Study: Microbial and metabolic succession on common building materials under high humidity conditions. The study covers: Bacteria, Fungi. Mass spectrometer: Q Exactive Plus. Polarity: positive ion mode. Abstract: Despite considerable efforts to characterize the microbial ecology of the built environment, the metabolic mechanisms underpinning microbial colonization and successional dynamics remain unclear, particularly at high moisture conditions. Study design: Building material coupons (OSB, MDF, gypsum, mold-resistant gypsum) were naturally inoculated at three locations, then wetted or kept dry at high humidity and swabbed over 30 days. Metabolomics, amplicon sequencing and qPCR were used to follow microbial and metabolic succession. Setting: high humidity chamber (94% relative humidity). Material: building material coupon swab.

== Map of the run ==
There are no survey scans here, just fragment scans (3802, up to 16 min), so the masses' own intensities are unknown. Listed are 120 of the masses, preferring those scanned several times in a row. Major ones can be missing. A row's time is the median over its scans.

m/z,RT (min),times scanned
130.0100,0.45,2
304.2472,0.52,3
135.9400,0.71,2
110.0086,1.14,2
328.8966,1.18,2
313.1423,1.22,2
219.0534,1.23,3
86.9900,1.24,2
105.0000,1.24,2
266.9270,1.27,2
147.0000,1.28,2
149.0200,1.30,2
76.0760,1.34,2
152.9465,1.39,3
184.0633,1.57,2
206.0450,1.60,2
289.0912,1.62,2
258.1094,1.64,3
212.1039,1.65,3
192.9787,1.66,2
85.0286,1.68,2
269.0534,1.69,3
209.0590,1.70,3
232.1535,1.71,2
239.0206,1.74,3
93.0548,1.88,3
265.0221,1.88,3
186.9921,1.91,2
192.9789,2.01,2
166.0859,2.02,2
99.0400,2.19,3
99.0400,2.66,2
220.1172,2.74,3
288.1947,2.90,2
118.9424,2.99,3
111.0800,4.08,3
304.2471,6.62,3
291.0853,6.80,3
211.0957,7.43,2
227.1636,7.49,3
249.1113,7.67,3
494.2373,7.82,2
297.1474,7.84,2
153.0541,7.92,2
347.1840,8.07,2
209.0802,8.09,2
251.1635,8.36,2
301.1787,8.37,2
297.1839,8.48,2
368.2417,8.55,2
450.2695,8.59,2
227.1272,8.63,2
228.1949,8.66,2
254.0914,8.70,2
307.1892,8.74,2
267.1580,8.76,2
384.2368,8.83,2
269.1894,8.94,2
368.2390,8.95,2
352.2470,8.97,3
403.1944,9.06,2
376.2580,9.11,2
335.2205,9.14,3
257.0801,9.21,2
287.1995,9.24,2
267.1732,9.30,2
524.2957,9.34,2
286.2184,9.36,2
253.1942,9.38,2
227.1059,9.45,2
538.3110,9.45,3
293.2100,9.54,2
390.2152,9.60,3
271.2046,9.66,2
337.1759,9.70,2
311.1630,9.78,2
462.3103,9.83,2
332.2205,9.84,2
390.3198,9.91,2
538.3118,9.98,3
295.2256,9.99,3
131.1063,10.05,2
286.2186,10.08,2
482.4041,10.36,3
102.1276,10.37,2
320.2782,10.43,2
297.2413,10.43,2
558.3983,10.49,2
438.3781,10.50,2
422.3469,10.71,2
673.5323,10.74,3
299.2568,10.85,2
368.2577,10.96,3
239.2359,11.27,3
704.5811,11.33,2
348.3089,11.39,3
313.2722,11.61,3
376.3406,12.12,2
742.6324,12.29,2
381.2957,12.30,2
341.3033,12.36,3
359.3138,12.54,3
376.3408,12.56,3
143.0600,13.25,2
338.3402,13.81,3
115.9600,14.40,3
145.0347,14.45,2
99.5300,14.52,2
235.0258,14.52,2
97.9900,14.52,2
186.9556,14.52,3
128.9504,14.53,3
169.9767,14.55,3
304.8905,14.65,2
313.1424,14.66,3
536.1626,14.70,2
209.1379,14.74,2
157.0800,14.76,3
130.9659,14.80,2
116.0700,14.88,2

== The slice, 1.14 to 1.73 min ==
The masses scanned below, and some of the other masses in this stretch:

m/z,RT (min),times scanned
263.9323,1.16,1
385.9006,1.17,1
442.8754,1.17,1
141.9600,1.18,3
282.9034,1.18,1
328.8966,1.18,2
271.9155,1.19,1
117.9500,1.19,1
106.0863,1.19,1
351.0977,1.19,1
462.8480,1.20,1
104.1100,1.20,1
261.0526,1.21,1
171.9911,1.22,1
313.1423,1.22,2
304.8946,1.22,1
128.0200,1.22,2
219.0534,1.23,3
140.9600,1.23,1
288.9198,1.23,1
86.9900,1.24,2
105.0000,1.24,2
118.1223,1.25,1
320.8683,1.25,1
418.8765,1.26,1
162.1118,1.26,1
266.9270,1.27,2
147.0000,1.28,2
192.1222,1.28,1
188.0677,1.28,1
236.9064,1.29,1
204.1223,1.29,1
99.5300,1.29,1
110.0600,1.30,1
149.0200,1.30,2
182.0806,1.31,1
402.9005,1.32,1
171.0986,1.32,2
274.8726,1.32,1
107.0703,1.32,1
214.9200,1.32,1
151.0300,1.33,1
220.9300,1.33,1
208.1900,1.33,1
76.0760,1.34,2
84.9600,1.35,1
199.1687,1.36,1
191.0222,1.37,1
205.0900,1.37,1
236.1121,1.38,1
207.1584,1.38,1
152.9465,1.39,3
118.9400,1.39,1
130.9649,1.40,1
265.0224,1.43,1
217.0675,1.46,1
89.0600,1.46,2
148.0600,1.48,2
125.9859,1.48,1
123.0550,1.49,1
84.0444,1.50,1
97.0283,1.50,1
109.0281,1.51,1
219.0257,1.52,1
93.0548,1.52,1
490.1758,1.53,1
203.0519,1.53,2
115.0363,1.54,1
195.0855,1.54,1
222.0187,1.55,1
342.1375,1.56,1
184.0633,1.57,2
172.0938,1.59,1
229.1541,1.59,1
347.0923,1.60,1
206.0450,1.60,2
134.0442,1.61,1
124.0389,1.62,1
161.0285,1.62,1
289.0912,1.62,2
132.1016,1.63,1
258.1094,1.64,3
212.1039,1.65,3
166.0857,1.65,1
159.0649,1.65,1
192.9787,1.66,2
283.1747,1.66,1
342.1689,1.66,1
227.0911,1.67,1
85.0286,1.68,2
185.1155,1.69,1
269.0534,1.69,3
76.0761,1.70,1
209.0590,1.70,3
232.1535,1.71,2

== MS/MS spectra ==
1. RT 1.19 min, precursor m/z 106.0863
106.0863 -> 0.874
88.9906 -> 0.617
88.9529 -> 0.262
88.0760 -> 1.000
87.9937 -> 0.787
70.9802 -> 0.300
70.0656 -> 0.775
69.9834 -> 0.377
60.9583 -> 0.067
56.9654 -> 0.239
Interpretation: C4H12NO2+; most likely C4H11NO2 as [M+H]+. No structure assigned.

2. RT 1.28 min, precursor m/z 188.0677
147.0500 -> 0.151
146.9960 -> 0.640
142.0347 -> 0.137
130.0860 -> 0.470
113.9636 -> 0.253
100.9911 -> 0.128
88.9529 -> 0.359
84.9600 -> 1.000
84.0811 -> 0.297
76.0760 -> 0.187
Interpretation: Tentative composition C9H11NNaO2+. Another ion of the same compound would help confirm this. Some main peaks are unassigned, so the spectrum may be mixed.

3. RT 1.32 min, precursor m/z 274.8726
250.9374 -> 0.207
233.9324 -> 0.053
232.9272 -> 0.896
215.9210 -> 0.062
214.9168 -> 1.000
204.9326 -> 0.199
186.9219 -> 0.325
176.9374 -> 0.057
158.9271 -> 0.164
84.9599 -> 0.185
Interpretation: Reads as inorganic or metal-containing ion.

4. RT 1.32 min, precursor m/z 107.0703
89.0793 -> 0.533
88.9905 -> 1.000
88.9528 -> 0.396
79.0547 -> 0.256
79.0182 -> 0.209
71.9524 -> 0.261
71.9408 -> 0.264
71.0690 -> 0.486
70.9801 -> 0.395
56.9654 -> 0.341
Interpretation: Tentative composition C4H11O3+. Another ion of the same compound would help confirm this. Some main peaks are unassigned, so the spectrum may be mixed.

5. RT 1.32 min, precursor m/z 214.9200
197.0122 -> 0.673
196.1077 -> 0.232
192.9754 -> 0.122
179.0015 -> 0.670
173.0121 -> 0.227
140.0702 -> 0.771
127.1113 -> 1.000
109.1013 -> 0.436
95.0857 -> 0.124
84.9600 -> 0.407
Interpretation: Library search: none. No confident formula.

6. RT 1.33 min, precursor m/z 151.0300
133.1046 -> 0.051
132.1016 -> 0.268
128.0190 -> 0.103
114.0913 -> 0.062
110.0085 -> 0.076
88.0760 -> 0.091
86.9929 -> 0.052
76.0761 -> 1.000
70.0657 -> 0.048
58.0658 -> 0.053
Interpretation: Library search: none. No confident formula.

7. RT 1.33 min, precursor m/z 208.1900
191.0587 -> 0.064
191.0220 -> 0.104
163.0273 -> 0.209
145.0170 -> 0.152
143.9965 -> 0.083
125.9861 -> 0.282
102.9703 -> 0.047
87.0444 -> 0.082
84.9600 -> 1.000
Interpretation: Tentative composition C10H26NO3+. A better scan would help confirm this. Some main peaks are unassigned, so the spectrum may be mixed.

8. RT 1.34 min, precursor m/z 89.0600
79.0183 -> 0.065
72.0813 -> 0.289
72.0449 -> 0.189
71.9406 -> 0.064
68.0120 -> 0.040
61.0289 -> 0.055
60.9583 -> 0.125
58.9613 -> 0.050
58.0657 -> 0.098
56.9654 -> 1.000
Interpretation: The ion is C4H9O2+. A better scan would help confirm this. Some main peaks are unassigned, so the spectrum may be mixed.

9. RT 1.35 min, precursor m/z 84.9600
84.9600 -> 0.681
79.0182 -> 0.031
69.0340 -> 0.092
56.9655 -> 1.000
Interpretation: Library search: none. No confident formula. Precursor loses CO to 56.9655.

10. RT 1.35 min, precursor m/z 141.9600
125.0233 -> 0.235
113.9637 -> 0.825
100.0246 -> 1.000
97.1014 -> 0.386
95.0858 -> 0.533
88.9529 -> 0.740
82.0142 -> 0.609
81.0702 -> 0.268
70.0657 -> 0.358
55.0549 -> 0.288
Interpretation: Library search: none. No confident formula.

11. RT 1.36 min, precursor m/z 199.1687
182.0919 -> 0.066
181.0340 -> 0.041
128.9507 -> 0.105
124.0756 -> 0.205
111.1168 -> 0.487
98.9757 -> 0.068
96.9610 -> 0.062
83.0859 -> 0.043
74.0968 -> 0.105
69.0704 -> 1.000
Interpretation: C12H23O2+; most likely C12H22O2 as [M+H]+. No structure assigned.
Annotated peaks: 69.0704 C5H9+ (C7H14O2 lost) | 83.0859 C6H11+ (C6H12O2 lost) | 111.1168 C8H15+ (C4H8O2 lost)

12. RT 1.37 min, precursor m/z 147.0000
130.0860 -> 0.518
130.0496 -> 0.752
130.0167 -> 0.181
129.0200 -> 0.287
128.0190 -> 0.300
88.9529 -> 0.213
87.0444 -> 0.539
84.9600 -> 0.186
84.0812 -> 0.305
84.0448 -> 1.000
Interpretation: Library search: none. No confident formula.

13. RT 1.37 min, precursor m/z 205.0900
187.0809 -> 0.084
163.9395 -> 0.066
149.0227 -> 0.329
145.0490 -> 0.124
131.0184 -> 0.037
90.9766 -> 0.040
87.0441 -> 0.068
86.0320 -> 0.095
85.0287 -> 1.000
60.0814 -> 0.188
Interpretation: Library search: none. No confident formula. Low-mass fragments fit 87.0441 C4H7O2+, 85.0287 C4H5O2+.

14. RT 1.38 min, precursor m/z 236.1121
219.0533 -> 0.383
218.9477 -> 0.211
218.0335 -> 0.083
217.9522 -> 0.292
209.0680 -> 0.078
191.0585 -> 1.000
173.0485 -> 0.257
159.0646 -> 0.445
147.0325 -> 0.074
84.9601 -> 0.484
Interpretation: C9H18NO6+; most likely C9H14O6 as [M+NH4]+. No structure assigned. Some main peaks are unassigned, so the spectrum may be mixed.

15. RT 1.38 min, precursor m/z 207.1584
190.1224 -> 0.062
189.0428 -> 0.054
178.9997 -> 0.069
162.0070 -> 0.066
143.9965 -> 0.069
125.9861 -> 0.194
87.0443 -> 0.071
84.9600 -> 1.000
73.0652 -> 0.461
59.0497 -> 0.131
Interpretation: C10H23O4+; most likely C10H22O4 as [M+H]+. No structure assigned. Some main peaks are unassigned, so the spectrum may be mixed.

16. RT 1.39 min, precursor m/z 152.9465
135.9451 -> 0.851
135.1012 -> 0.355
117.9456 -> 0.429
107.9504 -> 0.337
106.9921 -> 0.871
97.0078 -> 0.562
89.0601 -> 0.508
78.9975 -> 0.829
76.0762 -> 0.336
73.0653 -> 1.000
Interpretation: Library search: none. No confident formula.

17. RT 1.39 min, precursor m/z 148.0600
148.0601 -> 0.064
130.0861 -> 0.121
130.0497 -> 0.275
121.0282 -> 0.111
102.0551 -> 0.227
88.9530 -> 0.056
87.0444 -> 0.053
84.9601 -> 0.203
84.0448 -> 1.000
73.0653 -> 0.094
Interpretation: [M+H]+ of C5H9NO4, probably glutamic acid, NC(CCC(=O)O)C(=O)O. Class: Carboxylic acids and derivatives.
Annotated peaks: 73.0653 C4H9O+ (CHNO3 lost) | 84.0448 C4H6NO+ (CH2O2 + H2O lost) | 87.0444 C4H7O2+ (CH3NO2 lost) | 102.0551 C4H8NO2+ (CH2O2 lost) | 130.0497 C5H8NO3+ (H2O lost) | 148.0601 precursor
Chance of each structure for C5H9NO4 [M+H]+: glutamic acid, NC(CCC(=O)O)C(=O)O (90%) | none of these (10%)

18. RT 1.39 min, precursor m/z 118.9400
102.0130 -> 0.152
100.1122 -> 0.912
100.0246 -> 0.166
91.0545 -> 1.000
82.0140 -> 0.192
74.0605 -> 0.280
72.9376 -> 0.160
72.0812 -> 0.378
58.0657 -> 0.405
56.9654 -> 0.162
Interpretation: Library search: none. No confident formula.

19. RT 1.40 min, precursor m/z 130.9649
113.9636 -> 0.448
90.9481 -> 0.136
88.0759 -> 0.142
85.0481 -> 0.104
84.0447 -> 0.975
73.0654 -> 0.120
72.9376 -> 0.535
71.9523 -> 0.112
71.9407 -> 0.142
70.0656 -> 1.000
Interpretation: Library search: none. No confident formula.

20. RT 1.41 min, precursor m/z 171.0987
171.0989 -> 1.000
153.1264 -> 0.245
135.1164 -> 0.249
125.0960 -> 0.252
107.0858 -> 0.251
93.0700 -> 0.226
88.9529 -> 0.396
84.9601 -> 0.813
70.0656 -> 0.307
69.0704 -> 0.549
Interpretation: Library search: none. No confident formula.

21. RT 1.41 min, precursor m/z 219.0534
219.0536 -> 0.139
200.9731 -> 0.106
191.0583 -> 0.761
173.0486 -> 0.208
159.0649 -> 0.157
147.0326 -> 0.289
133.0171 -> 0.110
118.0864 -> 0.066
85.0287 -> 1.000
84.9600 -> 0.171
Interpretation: Likely calcium adduct ion: CaC7H15O5+.

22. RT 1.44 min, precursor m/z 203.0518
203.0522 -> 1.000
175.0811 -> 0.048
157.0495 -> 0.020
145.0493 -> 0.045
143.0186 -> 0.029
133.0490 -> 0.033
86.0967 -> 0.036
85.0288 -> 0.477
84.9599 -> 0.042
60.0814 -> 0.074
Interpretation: Tentative composition C6H12NaO6+.
Annotated peaks: 85.0288 C4H5O2+ | 133.0490 C5H9O4+ (CH3NaO2 lost) | 145.0493 C6H9O4+ | 203.0522 precursor

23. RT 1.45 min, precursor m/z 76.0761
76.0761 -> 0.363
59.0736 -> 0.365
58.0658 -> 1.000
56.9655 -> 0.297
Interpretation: Tentative composition C3H10NO+. May be an in-source fragment.
Annotated peaks: 58.0658 C3H8N+ (H2O lost) | 76.0761 precursor

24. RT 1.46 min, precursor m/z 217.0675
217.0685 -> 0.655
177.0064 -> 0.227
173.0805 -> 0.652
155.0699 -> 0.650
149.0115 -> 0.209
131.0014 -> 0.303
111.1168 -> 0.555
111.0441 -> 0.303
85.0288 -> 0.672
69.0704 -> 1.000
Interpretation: C7H14NaO6+; most likely C7H14O6 as [M+Na]+. No structure assigned.

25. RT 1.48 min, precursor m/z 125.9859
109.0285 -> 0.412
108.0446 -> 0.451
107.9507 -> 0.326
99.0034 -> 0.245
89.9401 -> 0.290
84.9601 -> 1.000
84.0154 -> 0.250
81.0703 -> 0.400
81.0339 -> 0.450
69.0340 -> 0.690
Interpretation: Likely calcium adduct ion: CaC3H4NO2+. A better scan would help confirm this.

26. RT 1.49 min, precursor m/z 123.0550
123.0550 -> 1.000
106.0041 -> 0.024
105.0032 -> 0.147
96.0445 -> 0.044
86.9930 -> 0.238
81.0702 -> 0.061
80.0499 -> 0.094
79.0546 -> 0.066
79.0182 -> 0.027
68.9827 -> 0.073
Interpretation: The ion is C6H7N2O+.

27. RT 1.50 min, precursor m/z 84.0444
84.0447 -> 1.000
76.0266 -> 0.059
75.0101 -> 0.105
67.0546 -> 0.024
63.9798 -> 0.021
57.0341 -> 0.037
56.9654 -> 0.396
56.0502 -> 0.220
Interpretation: The ion is C4H6NO+. A better scan would help confirm this.

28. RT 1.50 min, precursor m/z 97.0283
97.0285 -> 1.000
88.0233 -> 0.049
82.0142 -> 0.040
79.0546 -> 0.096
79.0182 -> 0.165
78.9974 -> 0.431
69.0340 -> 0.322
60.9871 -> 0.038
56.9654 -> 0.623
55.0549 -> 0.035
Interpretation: Tentative composition C5H5O2+. May be an in-source fragment.

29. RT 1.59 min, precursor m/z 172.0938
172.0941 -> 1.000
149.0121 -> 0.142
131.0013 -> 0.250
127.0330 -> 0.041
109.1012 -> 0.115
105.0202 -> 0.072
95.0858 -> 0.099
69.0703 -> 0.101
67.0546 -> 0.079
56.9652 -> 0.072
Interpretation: Tentative composition C6H15NNaO3+. Another ion of the same compound would help confirm this.

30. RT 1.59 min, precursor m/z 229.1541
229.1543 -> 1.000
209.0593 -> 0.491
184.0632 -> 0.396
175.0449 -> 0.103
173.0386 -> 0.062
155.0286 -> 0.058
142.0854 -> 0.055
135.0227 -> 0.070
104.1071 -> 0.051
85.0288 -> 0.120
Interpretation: The ion is C11H21N2O3+. A better scan would help confirm this.

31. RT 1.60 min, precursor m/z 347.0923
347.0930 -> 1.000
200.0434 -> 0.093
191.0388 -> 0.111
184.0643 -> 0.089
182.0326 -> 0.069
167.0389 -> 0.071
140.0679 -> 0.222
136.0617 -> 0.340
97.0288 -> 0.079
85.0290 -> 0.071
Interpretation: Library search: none. No confident formula. Low-mass fragments fit 97.0288 C5H5O2+, 85.0290 C4H5O2+.

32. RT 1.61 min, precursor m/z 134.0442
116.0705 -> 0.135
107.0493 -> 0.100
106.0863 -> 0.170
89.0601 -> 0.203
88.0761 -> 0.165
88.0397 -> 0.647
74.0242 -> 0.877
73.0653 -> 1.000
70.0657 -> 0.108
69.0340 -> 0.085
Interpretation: [M+H]+ of C4H7NO4, probably Aspartic acid, NC(CC(=O)O)C(=O)O. Some main peaks are unassigned, so the spectrum may be mixed.

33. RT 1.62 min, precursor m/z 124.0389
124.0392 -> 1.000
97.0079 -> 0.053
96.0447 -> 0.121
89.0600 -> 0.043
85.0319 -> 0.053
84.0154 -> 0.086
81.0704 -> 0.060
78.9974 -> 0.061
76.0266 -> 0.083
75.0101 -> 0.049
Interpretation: C6H6NO2+; most likely C6H5NO2 as [M+H]+. No structure assigned.

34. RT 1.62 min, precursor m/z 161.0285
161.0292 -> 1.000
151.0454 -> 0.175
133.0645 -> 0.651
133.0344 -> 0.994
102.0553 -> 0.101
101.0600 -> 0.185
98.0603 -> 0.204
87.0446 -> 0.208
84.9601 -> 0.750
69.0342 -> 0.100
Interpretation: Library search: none. No confident formula. Precursor loses CO to 133.0344. Low-mass fragments fit 101.0600 C5H9O2+, 87.0446 C4H7O2+, 69.0342 C4H5O+.

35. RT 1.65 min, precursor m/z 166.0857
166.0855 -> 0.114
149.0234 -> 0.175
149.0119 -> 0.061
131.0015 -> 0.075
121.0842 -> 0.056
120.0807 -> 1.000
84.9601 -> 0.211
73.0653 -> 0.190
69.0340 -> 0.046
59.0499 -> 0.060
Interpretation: [M+H]+ of C9H11NO2, probably Phenylalanine, NC(Cc1ccccc1)C(=O)O.
Annotated peaks: 59.0499 C3H7O+ (C6H5NO lost) | 69.0340 C4H5O+ (C5H7NO lost) | 73.0653 C4H9O+ (C5H3NO lost) | 120.0807 C8H10N+ phenylalanine immonium | 166.0855 precursor
Chance of each structure for C9H11NO2 [M+H]+: Phenylalanine, NC(Cc1ccccc1)C(=O)O (85%) | none of these (15%)

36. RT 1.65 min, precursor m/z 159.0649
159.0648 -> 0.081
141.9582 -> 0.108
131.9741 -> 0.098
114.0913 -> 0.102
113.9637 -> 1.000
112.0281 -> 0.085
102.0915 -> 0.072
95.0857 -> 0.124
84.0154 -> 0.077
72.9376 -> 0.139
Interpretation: Reads as inorganic or metal-containing ion.

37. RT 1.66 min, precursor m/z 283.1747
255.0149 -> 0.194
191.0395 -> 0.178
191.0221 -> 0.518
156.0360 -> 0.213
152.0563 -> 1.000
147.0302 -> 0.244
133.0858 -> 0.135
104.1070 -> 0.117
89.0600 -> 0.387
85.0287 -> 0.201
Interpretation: Tentative composition C12H27O7+. A better scan would help confirm this. Some main peaks are unassigned, so the spectrum may be mixed.

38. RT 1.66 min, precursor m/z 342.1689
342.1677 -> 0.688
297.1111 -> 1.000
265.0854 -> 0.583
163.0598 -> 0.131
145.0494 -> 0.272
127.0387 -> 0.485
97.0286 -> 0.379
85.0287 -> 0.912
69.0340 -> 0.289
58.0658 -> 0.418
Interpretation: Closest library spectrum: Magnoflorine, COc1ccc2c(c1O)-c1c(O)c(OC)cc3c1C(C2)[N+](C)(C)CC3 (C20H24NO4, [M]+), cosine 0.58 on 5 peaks; too weak to name it. Tentative formulas, best first: C20H24NO4+ 0.88. If C20H24NO4+: fragment formulas: 297.1111 C18H17O4+, 265.0854 C17H13O3+, 145.0494 C6H9O4+, 127.0387 C6H7O3+, 97.0286 C5H5O2+, 85.0287 C4H5O2+, 69.0340 C4H5O+, 58.0658 C3H8N+. Precursor loses C2H7N to 297.1111.

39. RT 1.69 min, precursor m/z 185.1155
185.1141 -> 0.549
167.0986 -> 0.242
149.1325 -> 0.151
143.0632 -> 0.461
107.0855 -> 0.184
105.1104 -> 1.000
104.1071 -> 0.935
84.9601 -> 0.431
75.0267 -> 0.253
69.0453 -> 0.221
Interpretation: Tentative composition C10H17O3+. A better scan would help confirm this. Some main peaks are unassigned, so the spectrum may be mixed.

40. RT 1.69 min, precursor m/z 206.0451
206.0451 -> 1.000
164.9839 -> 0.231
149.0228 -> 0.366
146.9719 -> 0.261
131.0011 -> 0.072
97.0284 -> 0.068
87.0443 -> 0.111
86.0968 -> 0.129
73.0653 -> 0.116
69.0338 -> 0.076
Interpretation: Tentative composition C5H13NNaO4S+.
Annotated peaks: 69.0338 C4H5O+ | 73.0653 C4H9O+ (CH4NNaO3S lost) | 86.0968 C5H12N+ (HNaO4S lost) | 87.0443 C4H7O2+ | 97.0284 C5H5O2+ | 146.9719 C2H4NaO4S+ (C3H9N lost) | 206.0451 precursor

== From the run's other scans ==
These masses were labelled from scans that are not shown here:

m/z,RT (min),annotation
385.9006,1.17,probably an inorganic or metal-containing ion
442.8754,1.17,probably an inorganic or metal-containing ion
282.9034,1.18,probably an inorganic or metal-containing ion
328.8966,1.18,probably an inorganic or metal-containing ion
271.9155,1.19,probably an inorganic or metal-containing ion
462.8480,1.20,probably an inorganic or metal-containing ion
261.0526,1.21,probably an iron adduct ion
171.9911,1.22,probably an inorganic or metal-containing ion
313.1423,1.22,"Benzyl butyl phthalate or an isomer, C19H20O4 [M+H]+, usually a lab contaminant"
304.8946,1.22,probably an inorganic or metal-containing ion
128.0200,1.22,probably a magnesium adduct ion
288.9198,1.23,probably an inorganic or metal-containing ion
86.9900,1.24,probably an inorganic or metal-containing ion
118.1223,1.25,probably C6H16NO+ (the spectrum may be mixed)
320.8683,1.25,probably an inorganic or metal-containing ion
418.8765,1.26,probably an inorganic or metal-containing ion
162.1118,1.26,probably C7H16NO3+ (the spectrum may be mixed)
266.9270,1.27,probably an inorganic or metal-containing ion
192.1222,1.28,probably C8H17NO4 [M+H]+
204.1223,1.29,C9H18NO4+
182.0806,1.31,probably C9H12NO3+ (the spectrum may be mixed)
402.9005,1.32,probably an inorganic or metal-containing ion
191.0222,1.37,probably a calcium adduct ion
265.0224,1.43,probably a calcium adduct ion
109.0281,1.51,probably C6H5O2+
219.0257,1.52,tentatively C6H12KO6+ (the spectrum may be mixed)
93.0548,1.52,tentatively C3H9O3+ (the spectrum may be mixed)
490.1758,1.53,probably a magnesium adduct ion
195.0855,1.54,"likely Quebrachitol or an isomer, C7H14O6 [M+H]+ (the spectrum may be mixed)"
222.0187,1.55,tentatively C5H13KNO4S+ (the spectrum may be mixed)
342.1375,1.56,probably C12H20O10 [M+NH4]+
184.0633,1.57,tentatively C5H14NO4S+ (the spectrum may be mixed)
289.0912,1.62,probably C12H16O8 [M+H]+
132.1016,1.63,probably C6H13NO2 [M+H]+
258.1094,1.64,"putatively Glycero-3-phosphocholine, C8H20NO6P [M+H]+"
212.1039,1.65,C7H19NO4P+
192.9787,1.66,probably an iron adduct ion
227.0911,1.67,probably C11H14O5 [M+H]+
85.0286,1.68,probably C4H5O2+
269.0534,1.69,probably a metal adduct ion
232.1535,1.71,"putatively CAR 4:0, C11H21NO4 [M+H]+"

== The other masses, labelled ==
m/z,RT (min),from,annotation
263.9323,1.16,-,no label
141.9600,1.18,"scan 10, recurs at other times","no label (perhaps background, or a peak's tail)"
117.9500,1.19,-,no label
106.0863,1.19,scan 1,probably C4H11NO2 [M+H]+
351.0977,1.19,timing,"probably [M+K]+ of the molecule that gives 313.1423 (Benzyl butyl phthalate or an isomer), usually a lab contaminant"
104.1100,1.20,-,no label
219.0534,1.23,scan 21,probably a calcium adduct ion
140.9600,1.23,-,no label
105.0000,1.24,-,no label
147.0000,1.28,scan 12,no label
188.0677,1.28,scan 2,tentatively C9H11NNaO2+ (the spectrum may be mixed)
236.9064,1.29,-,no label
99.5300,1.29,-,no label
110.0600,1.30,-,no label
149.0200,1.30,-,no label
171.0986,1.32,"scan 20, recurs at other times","no label (perhaps background, or a peak's tail)"
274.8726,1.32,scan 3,probably an inorganic or metal-containing ion
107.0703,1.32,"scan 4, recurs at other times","tentatively C4H11O3+ (the spectrum may be mixed) (perhaps background, or a peak's tail)"
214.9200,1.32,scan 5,no label
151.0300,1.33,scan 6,no label
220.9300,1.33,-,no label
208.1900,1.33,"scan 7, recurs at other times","tentatively C10H26NO3+ (the spectrum may be mixed) (perhaps background, or a peak's tail)"
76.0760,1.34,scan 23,tentatively C3H10NO+
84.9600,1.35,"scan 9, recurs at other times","no label (perhaps background, or a peak's tail)"
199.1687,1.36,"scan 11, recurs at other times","probably C12H22O2 [M+H]+ (perhaps background, or a peak's tail)"
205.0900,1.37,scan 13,no label
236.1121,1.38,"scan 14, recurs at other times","probably C9H14O6 [M+NH4]+ (the spectrum may be mixed) (perhaps background, or a peak's tail)"
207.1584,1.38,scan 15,probably C10H22O4 [M+H]+ (the spectrum may be mixed)
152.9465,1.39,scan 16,no label
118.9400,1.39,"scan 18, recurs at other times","no label (perhaps background, or a peak's tail)"
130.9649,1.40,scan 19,no label
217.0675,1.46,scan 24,probably C7H14O6 [M+Na]+
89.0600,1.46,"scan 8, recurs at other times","probably C4H9O2+ (the spectrum may be mixed) (perhaps background, or a peak's tail)"
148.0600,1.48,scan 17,"likely glutamic acid, C5H9NO4 [M+H]+"
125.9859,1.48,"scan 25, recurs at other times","probably a calcium adduct ion (perhaps background, or a peak's tail)"
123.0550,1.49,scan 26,probably C6H7N2O+
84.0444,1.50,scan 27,probably C4H6NO+
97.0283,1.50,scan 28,tentatively C5H5O2+
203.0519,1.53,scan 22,tentatively C6H12NaO6+
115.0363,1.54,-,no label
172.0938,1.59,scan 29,tentatively C6H15NNaO3+
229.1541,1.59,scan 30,probably C11H21N2O3+
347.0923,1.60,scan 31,no label
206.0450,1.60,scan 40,tentatively C5H13NNaO4S+
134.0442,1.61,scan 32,"likely Aspartic acid, C4H7NO4 [M+H]+ (the spectrum may be mixed)"
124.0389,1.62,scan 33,probably C6H5NO2 [M+H]+
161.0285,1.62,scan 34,no label
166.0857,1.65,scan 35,"likely Phenylalanine, C9H11NO2 [M+H]+"
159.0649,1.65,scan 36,probably an inorganic or metal-containing ion
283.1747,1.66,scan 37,tentatively C12H27O7+ (the spectrum may be mixed)
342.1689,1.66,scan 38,no label
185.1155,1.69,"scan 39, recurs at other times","tentatively C10H17O3+ (the spectrum may be mixed) (perhaps background, or a peak's tail)"
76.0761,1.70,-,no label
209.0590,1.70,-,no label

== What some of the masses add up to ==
- At 1.22 min, 2 masses probably come from one molecule, Benzyl butyl phthalate or an isomer (C19H20O4), usually a lab contaminant: 313.1423 [M+H]+ and 351.0977 [M+K]+.